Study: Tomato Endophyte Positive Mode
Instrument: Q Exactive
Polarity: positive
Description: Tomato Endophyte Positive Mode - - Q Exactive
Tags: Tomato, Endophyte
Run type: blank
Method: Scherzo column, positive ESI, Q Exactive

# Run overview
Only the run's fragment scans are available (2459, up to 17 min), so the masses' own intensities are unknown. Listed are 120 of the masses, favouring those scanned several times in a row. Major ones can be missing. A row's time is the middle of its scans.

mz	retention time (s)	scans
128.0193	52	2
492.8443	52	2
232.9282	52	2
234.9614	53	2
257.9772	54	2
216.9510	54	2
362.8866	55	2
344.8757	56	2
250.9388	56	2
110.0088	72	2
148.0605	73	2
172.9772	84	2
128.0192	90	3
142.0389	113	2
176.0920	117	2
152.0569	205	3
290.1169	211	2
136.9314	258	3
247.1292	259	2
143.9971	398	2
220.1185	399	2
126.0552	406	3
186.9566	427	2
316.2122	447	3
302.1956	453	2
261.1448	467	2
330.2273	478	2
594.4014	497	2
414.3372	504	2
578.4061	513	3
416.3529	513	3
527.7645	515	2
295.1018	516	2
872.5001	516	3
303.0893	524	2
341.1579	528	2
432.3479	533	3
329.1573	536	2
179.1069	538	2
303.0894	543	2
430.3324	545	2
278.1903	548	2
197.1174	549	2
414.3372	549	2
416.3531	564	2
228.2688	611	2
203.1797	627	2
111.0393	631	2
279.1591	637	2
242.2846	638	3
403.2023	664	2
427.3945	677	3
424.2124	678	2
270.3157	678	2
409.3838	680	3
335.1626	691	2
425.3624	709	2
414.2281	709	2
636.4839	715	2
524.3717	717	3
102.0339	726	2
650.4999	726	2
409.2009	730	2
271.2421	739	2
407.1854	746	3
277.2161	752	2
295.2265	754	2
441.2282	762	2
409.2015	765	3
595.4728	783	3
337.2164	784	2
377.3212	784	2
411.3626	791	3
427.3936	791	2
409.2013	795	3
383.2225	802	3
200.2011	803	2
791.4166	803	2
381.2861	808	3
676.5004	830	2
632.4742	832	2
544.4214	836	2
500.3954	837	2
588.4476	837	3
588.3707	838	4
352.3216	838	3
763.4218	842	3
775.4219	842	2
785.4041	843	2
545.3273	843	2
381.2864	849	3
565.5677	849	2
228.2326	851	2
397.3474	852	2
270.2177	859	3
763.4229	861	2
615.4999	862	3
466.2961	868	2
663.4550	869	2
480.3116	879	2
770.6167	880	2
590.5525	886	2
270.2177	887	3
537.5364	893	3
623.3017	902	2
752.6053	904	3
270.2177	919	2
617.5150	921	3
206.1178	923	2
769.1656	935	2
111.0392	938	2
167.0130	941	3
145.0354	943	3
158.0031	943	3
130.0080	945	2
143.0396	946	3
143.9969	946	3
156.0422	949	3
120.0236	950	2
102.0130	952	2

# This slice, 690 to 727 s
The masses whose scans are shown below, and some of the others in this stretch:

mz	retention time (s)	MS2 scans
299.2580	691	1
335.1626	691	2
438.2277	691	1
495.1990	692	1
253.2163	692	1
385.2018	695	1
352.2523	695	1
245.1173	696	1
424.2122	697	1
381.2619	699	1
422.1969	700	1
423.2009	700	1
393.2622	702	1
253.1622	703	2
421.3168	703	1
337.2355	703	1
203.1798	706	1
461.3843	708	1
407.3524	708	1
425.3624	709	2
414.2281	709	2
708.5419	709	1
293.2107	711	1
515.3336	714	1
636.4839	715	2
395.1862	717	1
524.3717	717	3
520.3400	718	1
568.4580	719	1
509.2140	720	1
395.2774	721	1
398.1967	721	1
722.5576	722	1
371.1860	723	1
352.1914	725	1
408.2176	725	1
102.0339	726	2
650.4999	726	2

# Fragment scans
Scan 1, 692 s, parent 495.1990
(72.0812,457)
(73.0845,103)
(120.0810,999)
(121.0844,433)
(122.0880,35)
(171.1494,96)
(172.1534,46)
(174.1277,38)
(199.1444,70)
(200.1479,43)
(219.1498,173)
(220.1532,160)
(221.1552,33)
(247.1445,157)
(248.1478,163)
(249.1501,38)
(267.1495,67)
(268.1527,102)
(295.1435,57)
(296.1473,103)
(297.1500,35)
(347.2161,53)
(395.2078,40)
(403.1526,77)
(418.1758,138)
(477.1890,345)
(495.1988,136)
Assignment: Precursor loses H2O to 477.1890. By mass alone: 120.0810 C8H10N+, 72.0812 C4H10N+. Possible markers: 120.0810 (phenylalanine immonium).

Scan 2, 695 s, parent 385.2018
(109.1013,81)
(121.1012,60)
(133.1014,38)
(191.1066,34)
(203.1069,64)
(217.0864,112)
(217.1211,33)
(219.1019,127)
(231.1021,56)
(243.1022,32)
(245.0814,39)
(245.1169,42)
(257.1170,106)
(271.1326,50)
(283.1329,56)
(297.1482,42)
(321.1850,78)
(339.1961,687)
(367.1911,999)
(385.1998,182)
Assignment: Ion formula probably C23H29O5+.
Peaks: m/z 109.1013 C8H13+; m/z 121.1012 C9H13+; m/z 203.1069 C13H15O2+; m/z 217.0864 C13H13O3+; m/z 219.1019 C13H15O3+; m/z 231.1021 C14H15O3+; m/z 245.1169 C15H17O3+; m/z 257.1170 C16H17O3+; m/z 271.1326 C17H19O3+; m/z 283.1329 C18H19O3+; m/z 297.1482 C19H21O3+; m/z 321.1850 C22H25O2+; m/z 339.1961 C22H27O3+; m/z 367.1911 C23H27O4+; m/z 385.1998 C23H29O5+ precursor

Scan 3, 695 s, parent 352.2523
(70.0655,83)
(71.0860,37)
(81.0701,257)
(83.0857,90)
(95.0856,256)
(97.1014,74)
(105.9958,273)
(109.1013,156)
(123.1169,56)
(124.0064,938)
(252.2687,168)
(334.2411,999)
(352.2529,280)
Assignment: Likely formula C17H37NO4S ([M+H]+, ion C17H38NO4S+). Class: Organic sulfonic acids and derivatives.
Peaks: m/z 70.0655 C4H8N+; m/z 81.0701 C6H9+; m/z 83.0857 C6H11+; m/z 95.0856 C7H11+; m/z 97.1014 C7H13+; m/z 105.9958 C2H4NO2S+; m/z 109.1013 C8H13+; m/z 123.1169 C9H15+; m/z 124.0064 C2H6NO3S+; m/z 252.2687 C17H34N+; m/z 334.2411 C17H36NO3S+; m/z 352.2529 C17H38NO4S+ precursor

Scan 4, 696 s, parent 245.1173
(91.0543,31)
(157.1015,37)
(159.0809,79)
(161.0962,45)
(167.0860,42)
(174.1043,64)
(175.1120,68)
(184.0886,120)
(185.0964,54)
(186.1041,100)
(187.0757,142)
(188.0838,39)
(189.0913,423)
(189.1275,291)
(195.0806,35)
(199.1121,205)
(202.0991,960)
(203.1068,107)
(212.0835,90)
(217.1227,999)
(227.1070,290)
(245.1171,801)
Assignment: Ion formula C15H17O3+; adduct and structure open.
Peaks: m/z 159.0809 C11H11O+; m/z 161.0962 C11H13O+; m/z 167.0860 C13H11+; m/z 175.1120 C12H15O+; m/z 184.0886 C13H12O+•; m/z 185.0964 C13H13O+; m/z 187.0757 C12H11O2+; m/z 189.0913 C12H13O2+; m/z 189.1275 C13H17O+; m/z 199.1121 C14H15O+; m/z 202.0991 C13H14O2+•; m/z 203.1068 C13H15O2+; m/z 217.1227 C14H17O2+; m/z 227.1070 C15H15O2+; m/z 245.1171 C15H17O3+ precursor

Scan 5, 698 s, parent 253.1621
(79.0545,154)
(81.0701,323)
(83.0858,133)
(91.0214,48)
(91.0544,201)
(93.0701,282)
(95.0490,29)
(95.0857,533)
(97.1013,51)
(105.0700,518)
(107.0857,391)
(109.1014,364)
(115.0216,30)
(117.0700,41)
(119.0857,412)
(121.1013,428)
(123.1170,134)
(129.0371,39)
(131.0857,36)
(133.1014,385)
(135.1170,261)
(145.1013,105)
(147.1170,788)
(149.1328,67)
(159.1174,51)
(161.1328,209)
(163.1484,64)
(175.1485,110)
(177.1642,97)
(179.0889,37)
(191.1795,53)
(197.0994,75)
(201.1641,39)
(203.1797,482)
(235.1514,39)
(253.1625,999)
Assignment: Ion formula probably C15H25OS+.
Peaks: m/z 79.0545 C6H7+; m/z 81.0701 C6H9+; m/z 83.0858 C6H11+; m/z 91.0214 C3H7OS+; m/z 91.0544 C7H7+; m/z 93.0701 C7H9+; m/z 95.0857 C7H11+; m/z 97.1013 C7H13+; m/z 105.0700 C8H9+; m/z 107.0857 C8H11+; m/z 109.1014 C8H13+; m/z 117.0700 C9H9+; m/z 119.0857 C9H11+; m/z 121.1013 C9H13+; m/z 123.1170 C9H15+; m/z 129.0371 C6H9OS+; m/z 131.0857 C10H11+; m/z 133.1014 C10H13+; m/z 135.1170 C10H15+; m/z 145.1013 C11H13+; m/z 147.1170 C11H15+; m/z 149.1328 C11H17+; m/z 159.1174 C12H15+; m/z 161.1328 C12H17+; m/z 163.1484 C12H19+; m/z 175.1485 C13H19+; m/z 177.1642 C13H21+; m/z 179.0889 C11H15S+; m/z 191.1795 C14H23+; m/z 197.0994 C11H17OS+; m/z 201.1641 C15H21+; m/z 203.1797 C15H23+; m/z 235.1514 C15H23S+; m/z 253.1625 C15H25OS+ precursor

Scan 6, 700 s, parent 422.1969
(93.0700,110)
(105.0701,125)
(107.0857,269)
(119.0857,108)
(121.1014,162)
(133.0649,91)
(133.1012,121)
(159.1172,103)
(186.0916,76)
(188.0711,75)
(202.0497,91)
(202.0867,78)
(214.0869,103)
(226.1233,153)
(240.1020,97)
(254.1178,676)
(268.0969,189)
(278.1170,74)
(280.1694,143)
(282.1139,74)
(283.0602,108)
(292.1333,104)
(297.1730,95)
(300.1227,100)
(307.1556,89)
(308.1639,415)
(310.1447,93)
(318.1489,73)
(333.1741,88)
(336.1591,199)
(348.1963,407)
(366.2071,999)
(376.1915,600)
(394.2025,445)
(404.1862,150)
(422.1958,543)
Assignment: Ion formula C25H28NO5+; adduct and structure open.
Peaks: m/z 93.0700 C7H9+; m/z 105.0701 C8H9+; m/z 107.0857 C8H11+; m/z 119.0857 C9H11+; m/z 121.1014 C9H13+; m/z 133.0649 C9H9O+; m/z 133.1012 C10H13+; m/z 159.1172 C12H15+; m/z 186.0916 C12H12NO+; m/z 188.0711 C11H10NO2+; m/z 202.0497 C11H8NO3+; m/z 202.0867 C12H12NO2+; m/z 214.0869 C13H12NO2+; m/z 226.1233 C15H16NO+; m/z 240.1020 C15H14NO2+; m/z 254.1178 C16H16NO2+; m/z 268.0969 C16H14NO3+; m/z 278.1170 C18H16NO2+; m/z 280.1694 C19H22NO+; m/z 282.1139 C17H16NO3+; m/z 283.0602 C16H11O5+; m/z 292.1333 C19H18NO2+; m/z 300.1227 C17H18NO4+; m/z 307.1556 C17H23O5+; m/z 308.1639 C20H22NO2+; m/z 310.1447 C19H20NO3+; m/z 318.1489 C21H20NO2+; m/z 336.1591 C21H22NO3+; m/z 348.1963 C23H26NO2+; m/z 366.2071 C23H28NO3+; m/z 376.1915 C24H26NO3+; m/z 394.2025 C24H28NO4+; m/z 404.1862 C25H26NO4+; m/z 422.1958 C25H28NO5+ precursor

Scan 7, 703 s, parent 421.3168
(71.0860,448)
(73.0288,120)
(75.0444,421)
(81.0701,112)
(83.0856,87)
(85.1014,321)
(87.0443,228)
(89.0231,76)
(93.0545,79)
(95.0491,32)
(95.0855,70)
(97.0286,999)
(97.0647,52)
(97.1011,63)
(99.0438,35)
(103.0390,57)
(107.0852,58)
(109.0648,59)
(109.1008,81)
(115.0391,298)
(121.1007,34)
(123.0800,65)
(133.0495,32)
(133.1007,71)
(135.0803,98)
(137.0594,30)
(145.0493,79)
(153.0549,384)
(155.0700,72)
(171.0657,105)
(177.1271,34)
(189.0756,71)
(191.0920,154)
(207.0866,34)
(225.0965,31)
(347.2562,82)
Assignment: Likely formula C22H44O7 ([M+H]+, ion C22H45O7+).
Peaks: m/z 71.0860 C5H11+; m/z 73.0288 C3H5O2+; m/z 75.0444 C3H7O2+; m/z 81.0701 C6H9+; m/z 83.0856 C6H11+; m/z 85.1014 C6H13+; m/z 87.0443 C4H7O2+; m/z 89.0231 C3H5O3+; m/z 93.0545 C3H9O3+; m/z 95.0855 C7H11+; m/z 97.0286 C5H5O2+; m/z 97.0647 C6H9O+; m/z 97.1011 C7H13+; m/z 103.0390 C4H7O3+; m/z 107.0852 C8H11+; m/z 109.0648 C7H9O+; m/z 109.1008 C8H13+; m/z 115.0391 C5H7O3+; m/z 123.0800 C8H11O+; m/z 133.1007 C10H13+; m/z 135.0803 C9H11O+; m/z 145.0493 C6H9O4+; m/z 153.0549 C8H9O3+; m/z 155.0700 C8H11O3+; m/z 171.0657 C8H11O4+; m/z 189.0756 C8H13O5+; m/z 191.0920 C8H15O5+
Candidates for C22H44O7 [M+H]+, with the chance of each: 0.14 CCCCCCCCCCCCCCOCC(O)COC1C(O)C(O)C(O)C1O (in silico); 0.86 other

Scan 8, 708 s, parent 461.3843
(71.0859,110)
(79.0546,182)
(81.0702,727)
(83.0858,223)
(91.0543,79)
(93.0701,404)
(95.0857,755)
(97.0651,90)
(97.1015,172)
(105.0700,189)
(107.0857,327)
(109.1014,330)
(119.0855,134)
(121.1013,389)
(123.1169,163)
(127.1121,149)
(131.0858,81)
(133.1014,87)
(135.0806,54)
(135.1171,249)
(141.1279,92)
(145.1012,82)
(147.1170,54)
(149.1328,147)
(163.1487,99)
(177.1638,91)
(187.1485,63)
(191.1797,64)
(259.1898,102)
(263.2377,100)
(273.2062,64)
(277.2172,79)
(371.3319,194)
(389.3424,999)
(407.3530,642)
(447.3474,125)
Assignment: Likely formula C26H52O6 ([M+H]+, ion C26H53O6+).
Peaks: m/z 71.0859 C5H11+; m/z 79.0546 C6H7+; m/z 81.0702 C6H9+; m/z 83.0858 C6H11+; m/z 91.0543 C7H7+; m/z 93.0701 C7H9+; m/z 95.0857 C7H11+; m/z 97.0651 C6H9O+; m/z 97.1015 C7H13+; m/z 105.0700 C8H9+; m/z 107.0857 C8H11+; m/z 109.1014 C8H13+; m/z 119.0855 C9H11+; m/z 121.1013 C9H13+; m/z 123.1169 C9H15+; m/z 127.1121 C8H15O+; m/z 131.0858 C10H11+; m/z 133.1014 C10H13+; m/z 135.0806 C9H11O+; m/z 135.1171 C10H15+; m/z 141.1279 C9H17O+; m/z 145.1012 C11H13+; m/z 147.1170 C11H15+; m/z 149.1328 C11H17+; m/z 163.1487 C12H19+; m/z 177.1638 C13H21+; m/z 187.1485 C14H19+; m/z 191.1797 C14H23+; m/z 259.1898 C14H27O4+; m/z 273.2062 C15H29O4+; m/z 371.3319 C26H43O+; m/z 389.3424 C26H45O2+; m/z 407.3530 C26H47O3+
Candidates for C26H52O6 [M+H]+, with the chance of each: 0.11 2,16,17,21-tetrahydroxyhexacosanoic acid, CCCCCC(O)CCCC(O)C(O)CCCCCCCCCCCCCC(O)C(=O)O; 0.03 [1,2,2,3,3-pentakis(hydroxymethyl)cycloicosyl]methanol, OCC1(CO)CCCCCCCCCCCCCCCCCC(CO)(CO)C1(CO)CO; 0.86 other

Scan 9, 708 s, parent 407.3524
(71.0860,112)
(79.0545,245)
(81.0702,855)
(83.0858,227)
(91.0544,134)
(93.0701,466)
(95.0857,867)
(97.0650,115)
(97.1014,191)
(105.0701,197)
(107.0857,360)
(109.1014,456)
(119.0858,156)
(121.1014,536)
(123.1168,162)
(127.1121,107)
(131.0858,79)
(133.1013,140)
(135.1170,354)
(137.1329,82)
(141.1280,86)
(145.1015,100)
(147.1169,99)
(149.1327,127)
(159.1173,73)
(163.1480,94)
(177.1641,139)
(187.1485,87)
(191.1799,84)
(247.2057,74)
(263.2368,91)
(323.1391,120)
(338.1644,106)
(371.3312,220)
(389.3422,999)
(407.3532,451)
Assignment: Ion formula C26H47O3+; adduct and structure open.
Peaks: m/z 71.0860 C5H11+; m/z 79.0545 C6H7+; m/z 81.0702 C6H9+; m/z 83.0858 C6H11+; m/z 91.0544 C7H7+; m/z 93.0701 C7H9+; m/z 95.0857 C7H11+; m/z 97.0650 C6H9O+; m/z 97.1014 C7H13+; m/z 105.0701 C8H9+; m/z 107.0857 C8H11+; m/z 109.1014 C8H13+; m/z 119.0858 C9H11+; m/z 121.1014 C9H13+; m/z 123.1168 C9H15+; m/z 127.1121 C8H15O+; m/z 131.0858 C10H11+; m/z 133.1013 C10H13+; m/z 135.1170 C10H15+; m/z 137.1329 C10H17+; m/z 141.1280 C9H17O+; m/z 145.1015 C11H13+; m/z 147.1169 C11H15+; m/z 149.1327 C11H17+; m/z 159.1173 C12H15+; m/z 163.1480 C12H19+; m/z 177.1641 C13H21+; m/z 187.1485 C14H19+; m/z 191.1799 C14H23+; m/z 247.2057 C17H27O+; m/z 263.2368 C18H31O+; m/z 371.3312 C26H43O+; m/z 389.3422 C26H45O2+; m/z 407.3532 C26H47O3+ precursor

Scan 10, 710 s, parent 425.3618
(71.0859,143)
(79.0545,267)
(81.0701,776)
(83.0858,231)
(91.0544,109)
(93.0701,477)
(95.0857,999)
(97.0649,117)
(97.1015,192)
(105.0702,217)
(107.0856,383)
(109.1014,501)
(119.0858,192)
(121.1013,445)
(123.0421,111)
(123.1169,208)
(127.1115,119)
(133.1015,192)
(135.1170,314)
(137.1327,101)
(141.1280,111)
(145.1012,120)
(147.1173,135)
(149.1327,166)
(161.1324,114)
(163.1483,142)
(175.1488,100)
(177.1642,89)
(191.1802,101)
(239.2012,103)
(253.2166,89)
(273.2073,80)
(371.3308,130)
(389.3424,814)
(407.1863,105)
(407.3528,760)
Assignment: Appears at about the same time as scan 8, and the two masses fit one molecule, C26H52O6, as [M+H]+ there and [M+H-2H2O]+ here. The ion is then C26H49O4+.
Peaks: m/z 79.0545 C6H7+; m/z 81.0701 C6H9+; m/z 83.0858 C6H11+; m/z 91.0544 C7H7+; m/z 93.0701 C7H9+; m/z 95.0857 C7H11+; m/z 97.1015 C7H13+; m/z 105.0702 C8H9+; m/z 107.0856 C8H11+; m/z 109.1014 C8H13+; m/z 119.0858 C9H11+; m/z 121.1013 C9H13+; m/z 123.1169 C9H15+; m/z 133.1015 C10H13+; m/z 135.1170 C10H15+; m/z 137.1327 C10H17+; m/z 147.1173 C11H15+; m/z 149.1327 C11H17+; m/z 161.1324 C12H17+; m/z 163.1483 C12H19+; m/z 175.1488 C13H19+; m/z 177.1642 C13H21+; m/z 191.1802 C14H23+; m/z 371.3308 C26H43O+; m/z 389.3424 C26H45O2+

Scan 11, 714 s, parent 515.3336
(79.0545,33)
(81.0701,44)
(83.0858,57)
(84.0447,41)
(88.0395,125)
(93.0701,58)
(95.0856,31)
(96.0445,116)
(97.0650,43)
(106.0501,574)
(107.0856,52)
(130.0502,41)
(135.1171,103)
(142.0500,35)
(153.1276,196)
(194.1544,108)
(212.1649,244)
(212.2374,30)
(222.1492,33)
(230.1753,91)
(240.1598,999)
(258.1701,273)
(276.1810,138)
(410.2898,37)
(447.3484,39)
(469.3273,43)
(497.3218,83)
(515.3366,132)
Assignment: Ion formula C26H47N2O8+; adduct and structure open. Class: Macrolides and analogues.
Peaks: m/z 81.0701 C6H9+; m/z 83.0858 C6H11+; m/z 84.0447 C4H6NO+; m/z 88.0395 C3H6NO2+; m/z 93.0701 C7H9+; m/z 96.0445 C5H6NO+; m/z 97.0650 C6H9O+; m/z 106.0501 C3H8NO3+; m/z 107.0856 C8H11+; m/z 130.0502 C5H8NO3+; m/z 135.1171 C10H15+; m/z 153.1276 C10H17O+; m/z 194.1544 C12H20NO+; m/z 212.1649 C12H22NO2+; m/z 230.1753 C12H24NO3+; m/z 240.1598 C13H22NO3+; m/z 258.1701 C13H24NO4+; m/z 276.1810 C13H26NO5+; m/z 469.3273 C25H45N2O6+; m/z 497.3218 C26H45N2O7+; m/z 515.3366 C26H47N2O8+ precursor

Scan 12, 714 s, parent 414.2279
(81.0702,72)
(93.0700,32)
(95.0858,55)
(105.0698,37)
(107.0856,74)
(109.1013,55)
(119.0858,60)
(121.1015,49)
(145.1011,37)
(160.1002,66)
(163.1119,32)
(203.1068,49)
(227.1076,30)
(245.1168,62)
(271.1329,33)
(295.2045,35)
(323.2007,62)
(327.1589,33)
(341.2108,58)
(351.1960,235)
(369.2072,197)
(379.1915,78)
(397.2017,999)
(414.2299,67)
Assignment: Ion formula probably C24H32NO5+.
Peaks: m/z 81.0702 C6H9+; m/z 95.0858 C7H11+; m/z 107.0856 C8H11+; m/z 109.1013 C8H13+; m/z 119.0858 C9H11+; m/z 121.1015 C9H13+; m/z 203.1068 C13H15O2+; m/z 245.1168 C15H17O3+; m/z 323.2007 C22H27O2+; m/z 341.2108 C22H29O3+; m/z 351.1960 C23H27O3+; m/z 369.2072 C23H29O4+; m/z 379.1915 C24H27O4+; m/z 397.2017 C24H29O5+; m/z 414.2299 C24H32NO5+ precursor

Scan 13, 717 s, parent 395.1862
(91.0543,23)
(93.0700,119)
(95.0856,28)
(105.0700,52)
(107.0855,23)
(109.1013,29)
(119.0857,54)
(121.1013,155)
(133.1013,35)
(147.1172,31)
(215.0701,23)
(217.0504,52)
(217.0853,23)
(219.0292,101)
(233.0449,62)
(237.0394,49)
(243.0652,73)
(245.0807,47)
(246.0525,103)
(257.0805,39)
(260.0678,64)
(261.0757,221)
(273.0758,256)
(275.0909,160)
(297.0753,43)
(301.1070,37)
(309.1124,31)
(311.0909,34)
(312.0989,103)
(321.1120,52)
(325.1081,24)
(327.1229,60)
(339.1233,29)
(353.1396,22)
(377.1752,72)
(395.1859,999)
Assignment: The ion is best explained as C24H27O5+.
Peaks: m/z 91.0543 C7H7+; m/z 93.0700 C7H9+; m/z 95.0856 C7H11+; m/z 105.0700 C8H9+; m/z 107.0855 C8H11+; m/z 109.1013 C8H13+; m/z 119.0857 C9H11+; m/z 121.1013 C9H13+; m/z 133.1013 C10H13+; m/z 147.1172 C11H15+; m/z 215.0701 C13H11O3+; m/z 217.0504 C12H9O4+; m/z 217.0853 C13H13O3+; m/z 219.0292 C11H7O5+; m/z 233.0449 C12H9O5+; m/z 243.0652 C14H11O4+; m/z 245.0807 C14H13O4+; m/z 246.0525 C13H10O5+•; m/z 257.0805 C15H13O4+; m/z 260.0678 C14H12O5+•; m/z 261.0757 C14H13O5+; m/z 273.0758 C15H13O5+; m/z 275.0909 C15H15O5+; m/z 297.0753 C17H13O5+; m/z 301.1070 C17H17O5+; m/z 309.1124 C19H17O4+; m/z 311.0909 C18H15O5+; m/z 312.0989 C18H16O5+•; m/z 321.1120 C20H17O4+; m/z 325.1081 C19H17O5+; m/z 327.1229 C19H19O5+; m/z 339.1233 C20H19O5+; m/z 353.1396 C21H21O5+; m/z 377.1752 C24H25O4+; m/z 395.1859 C24H27O5+ precursor

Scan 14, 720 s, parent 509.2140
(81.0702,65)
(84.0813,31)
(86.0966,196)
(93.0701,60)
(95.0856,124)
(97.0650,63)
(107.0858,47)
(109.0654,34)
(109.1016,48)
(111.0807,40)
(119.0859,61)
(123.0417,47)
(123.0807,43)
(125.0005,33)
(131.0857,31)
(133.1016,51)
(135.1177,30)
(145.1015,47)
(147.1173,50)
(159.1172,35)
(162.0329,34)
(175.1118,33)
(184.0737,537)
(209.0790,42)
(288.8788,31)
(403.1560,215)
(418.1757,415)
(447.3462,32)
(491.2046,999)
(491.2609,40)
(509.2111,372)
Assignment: Precursor loses H2O to 491.2046. By mass alone: 147.1173 C11H15+, 133.1016 C10H13+, 119.0859 C9H11+, 97.0650 C6H9O+, 95.0856 C7H11+, 93.0701 C7H9+, 86.0966 C5H12N+, 81.0702 C6H9+.

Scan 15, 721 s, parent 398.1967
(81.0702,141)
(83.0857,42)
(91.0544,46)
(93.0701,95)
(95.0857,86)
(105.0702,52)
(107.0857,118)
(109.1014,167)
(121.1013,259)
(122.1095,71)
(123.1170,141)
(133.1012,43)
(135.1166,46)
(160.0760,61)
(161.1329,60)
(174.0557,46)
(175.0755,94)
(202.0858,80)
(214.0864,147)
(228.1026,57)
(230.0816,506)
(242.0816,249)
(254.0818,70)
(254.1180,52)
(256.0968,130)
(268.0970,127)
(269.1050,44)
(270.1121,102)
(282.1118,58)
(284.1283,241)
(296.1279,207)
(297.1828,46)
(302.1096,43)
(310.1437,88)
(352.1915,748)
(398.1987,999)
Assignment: Ion formula probably C23H28NO5+.
Peaks: m/z 81.0702 C6H9+; m/z 83.0857 C6H11+; m/z 91.0544 C7H7+; m/z 93.0701 C7H9+; m/z 95.0857 C7H11+; m/z 105.0702 C8H9+; m/z 107.0857 C8H11+; m/z 109.1014 C8H13+; m/z 121.1013 C9H13+; m/z 123.1170 C9H15+; m/z 133.1012 C10H13+; m/z 135.1166 C10H15+; m/z 160.0760 C10H10NO+; m/z 161.1329 C12H17+; m/z 174.0557 C10H8NO2+; m/z 175.0755 C11H11O2+; m/z 202.0858 C12H12NO2+; m/z 214.0864 C13H12NO2+; m/z 228.1026 C14H14NO2+; m/z 230.0816 C13H12NO3+; m/z 242.0816 C14H12NO3+; m/z 254.0818 C15H12NO3+; m/z 254.1180 C16H16NO2+; m/z 256.0968 C15H14NO3+; m/z 268.0970 C16H14NO3+; m/z 270.1121 C16H16NO3+; m/z 282.1118 C17H16NO3+; m/z 284.1283 C17H18NO3+; m/z 296.1279 C18H18NO3+; m/z 310.1437 C19H20NO3+; m/z 352.1915 C22H26NO3+; m/z 398.1987 C23H28NO5+ precursor

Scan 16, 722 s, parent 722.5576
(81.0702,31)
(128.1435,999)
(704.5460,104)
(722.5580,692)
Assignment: A weak lead: MG 18:3, C21H36O4, [2M+NH4]+. This ion alone may not settle the call.
Peaks: m/z 128.1435 C8H18N+; m/z 704.5460 C42H74NO7+; m/z 722.5580 C42H76NO8+ precursor

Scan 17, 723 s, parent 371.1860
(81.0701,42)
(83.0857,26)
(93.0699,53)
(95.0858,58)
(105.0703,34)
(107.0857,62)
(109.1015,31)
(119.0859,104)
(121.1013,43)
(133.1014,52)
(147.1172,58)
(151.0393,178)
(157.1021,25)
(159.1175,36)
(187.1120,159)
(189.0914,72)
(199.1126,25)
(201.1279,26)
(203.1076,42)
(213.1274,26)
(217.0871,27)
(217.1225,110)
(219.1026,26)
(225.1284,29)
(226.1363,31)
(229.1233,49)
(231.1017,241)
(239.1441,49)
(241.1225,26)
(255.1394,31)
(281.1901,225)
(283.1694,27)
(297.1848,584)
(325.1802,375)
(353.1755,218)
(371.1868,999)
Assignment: Ion formula probably C22H27O5+.
Peaks: m/z 81.0701 C6H9+; m/z 83.0857 C6H11+; m/z 93.0699 C7H9+; m/z 95.0858 C7H11+; m/z 105.0703 C8H9+; m/z 107.0857 C8H11+; m/z 109.1015 C8H13+; m/z 119.0859 C9H11+; m/z 121.1013 C9H13+; m/z 133.1014 C10H13+; m/z 147.1172 C11H15+; m/z 151.0393 C8H7O3+; m/z 157.1021 C12H13+; m/z 159.1175 C12H15+; m/z 187.1120 C13H15O+; m/z 189.0914 C12H13O2+; m/z 199.1126 C14H15O+; m/z 201.1279 C14H17O+; m/z 203.1076 C13H15O2+; m/z 213.1274 C15H17O+; m/z 217.0871 C13H13O3+; m/z 217.1225 C14H17O2+; m/z 219.1026 C13H15O3+; m/z 225.1284 C16H17O+; m/z 229.1233 C15H17O2+; m/z 231.1017 C14H15O3+; m/z 239.1441 C17H19O+; m/z 241.1225 C16H17O2+; m/z 255.1394 C17H19O2+; m/z 281.1901 C20H25O+; m/z 283.1694 C19H23O2+; m/z 297.1848 C20H25O2+; m/z 325.1802 C21H25O3+; m/z 353.1755 C22H25O4+; m/z 371.1868 C22H27O5+ precursor

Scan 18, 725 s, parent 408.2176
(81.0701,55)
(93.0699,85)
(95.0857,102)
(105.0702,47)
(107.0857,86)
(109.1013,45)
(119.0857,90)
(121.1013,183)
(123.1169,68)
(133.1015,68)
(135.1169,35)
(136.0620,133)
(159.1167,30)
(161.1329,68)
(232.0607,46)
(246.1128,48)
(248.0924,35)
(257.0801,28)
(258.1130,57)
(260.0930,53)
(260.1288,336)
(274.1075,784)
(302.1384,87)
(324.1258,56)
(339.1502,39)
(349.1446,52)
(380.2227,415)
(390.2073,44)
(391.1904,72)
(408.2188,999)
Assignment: Likely formula C25H29NO4 ([M+H]+, ion C25H30NO4+).
Peaks: m/z 81.0701 C6H9+; m/z 93.0699 C7H9+; m/z 95.0857 C7H11+; m/z 105.0702 C8H9+; m/z 107.0857 C8H11+; m/z 109.1013 C8H13+; m/z 119.0857 C9H11+; m/z 121.1013 C9H13+; m/z 123.1169 C9H15+; m/z 133.1015 C10H13+; m/z 135.1169 C10H15+; m/z 161.1329 C12H17+; m/z 232.0607 C12H10NO4+; m/z 246.1128 C14H16NO3+; m/z 248.0924 C13H14NO4+; m/z 258.1130 C15H16NO3+; m/z 260.0930 C14H14NO4+; m/z 260.1288 C15H18NO3+; m/z 274.1075 C15H16NO4+; m/z 302.1384 C17H20NO4+; m/z 349.1446 C22H21O4+; m/z 380.2227 C24H30NO3+; m/z 390.2073 C25H28NO3+; m/z 391.1904 C25H27O4+; m/z 408.2188 C25H30NO4+ precursor

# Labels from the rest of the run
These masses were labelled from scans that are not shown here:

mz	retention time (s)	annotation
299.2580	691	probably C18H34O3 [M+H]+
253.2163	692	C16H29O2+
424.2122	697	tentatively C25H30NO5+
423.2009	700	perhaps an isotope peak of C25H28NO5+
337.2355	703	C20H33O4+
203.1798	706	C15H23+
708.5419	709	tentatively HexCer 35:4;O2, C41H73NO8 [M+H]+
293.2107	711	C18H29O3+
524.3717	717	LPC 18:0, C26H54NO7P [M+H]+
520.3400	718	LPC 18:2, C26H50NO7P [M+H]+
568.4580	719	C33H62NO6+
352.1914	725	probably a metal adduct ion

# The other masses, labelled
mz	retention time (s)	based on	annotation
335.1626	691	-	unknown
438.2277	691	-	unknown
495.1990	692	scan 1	unknown
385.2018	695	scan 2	tentatively C23H29O5+
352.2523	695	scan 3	probably C17H37NO4S [M+H]+
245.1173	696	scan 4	C15H17O3+
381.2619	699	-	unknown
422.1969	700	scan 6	C25H28NO5+
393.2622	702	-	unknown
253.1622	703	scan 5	tentatively C15H25OS+
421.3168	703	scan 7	probably C22H44O7 [M+H]+
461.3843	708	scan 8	probably C26H52O6 [M+H]+
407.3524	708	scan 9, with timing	probably [M+H-H2O]+ of the molecule that gives 425.3624 (C26H48O4)
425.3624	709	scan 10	probably C26H48O4 [M+H]+
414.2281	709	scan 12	tentatively C24H32NO5+
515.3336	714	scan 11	C26H47N2O8+
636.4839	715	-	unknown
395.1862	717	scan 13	C24H27O5+
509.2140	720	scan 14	unknown
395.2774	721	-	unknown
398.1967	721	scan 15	tentatively C23H28NO5+
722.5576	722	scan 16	tentatively MG 18:3, C21H36O4 [2M+NH4]+
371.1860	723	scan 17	tentatively C22H27O5+
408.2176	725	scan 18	probably C25H29NO4 [M+H]+
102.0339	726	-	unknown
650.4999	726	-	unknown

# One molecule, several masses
- At 709 s, 2 masses probably come from one molecule, C26H48O4: 425.3624 [M+H]+ and 407.3524 [M+H-H2O]+.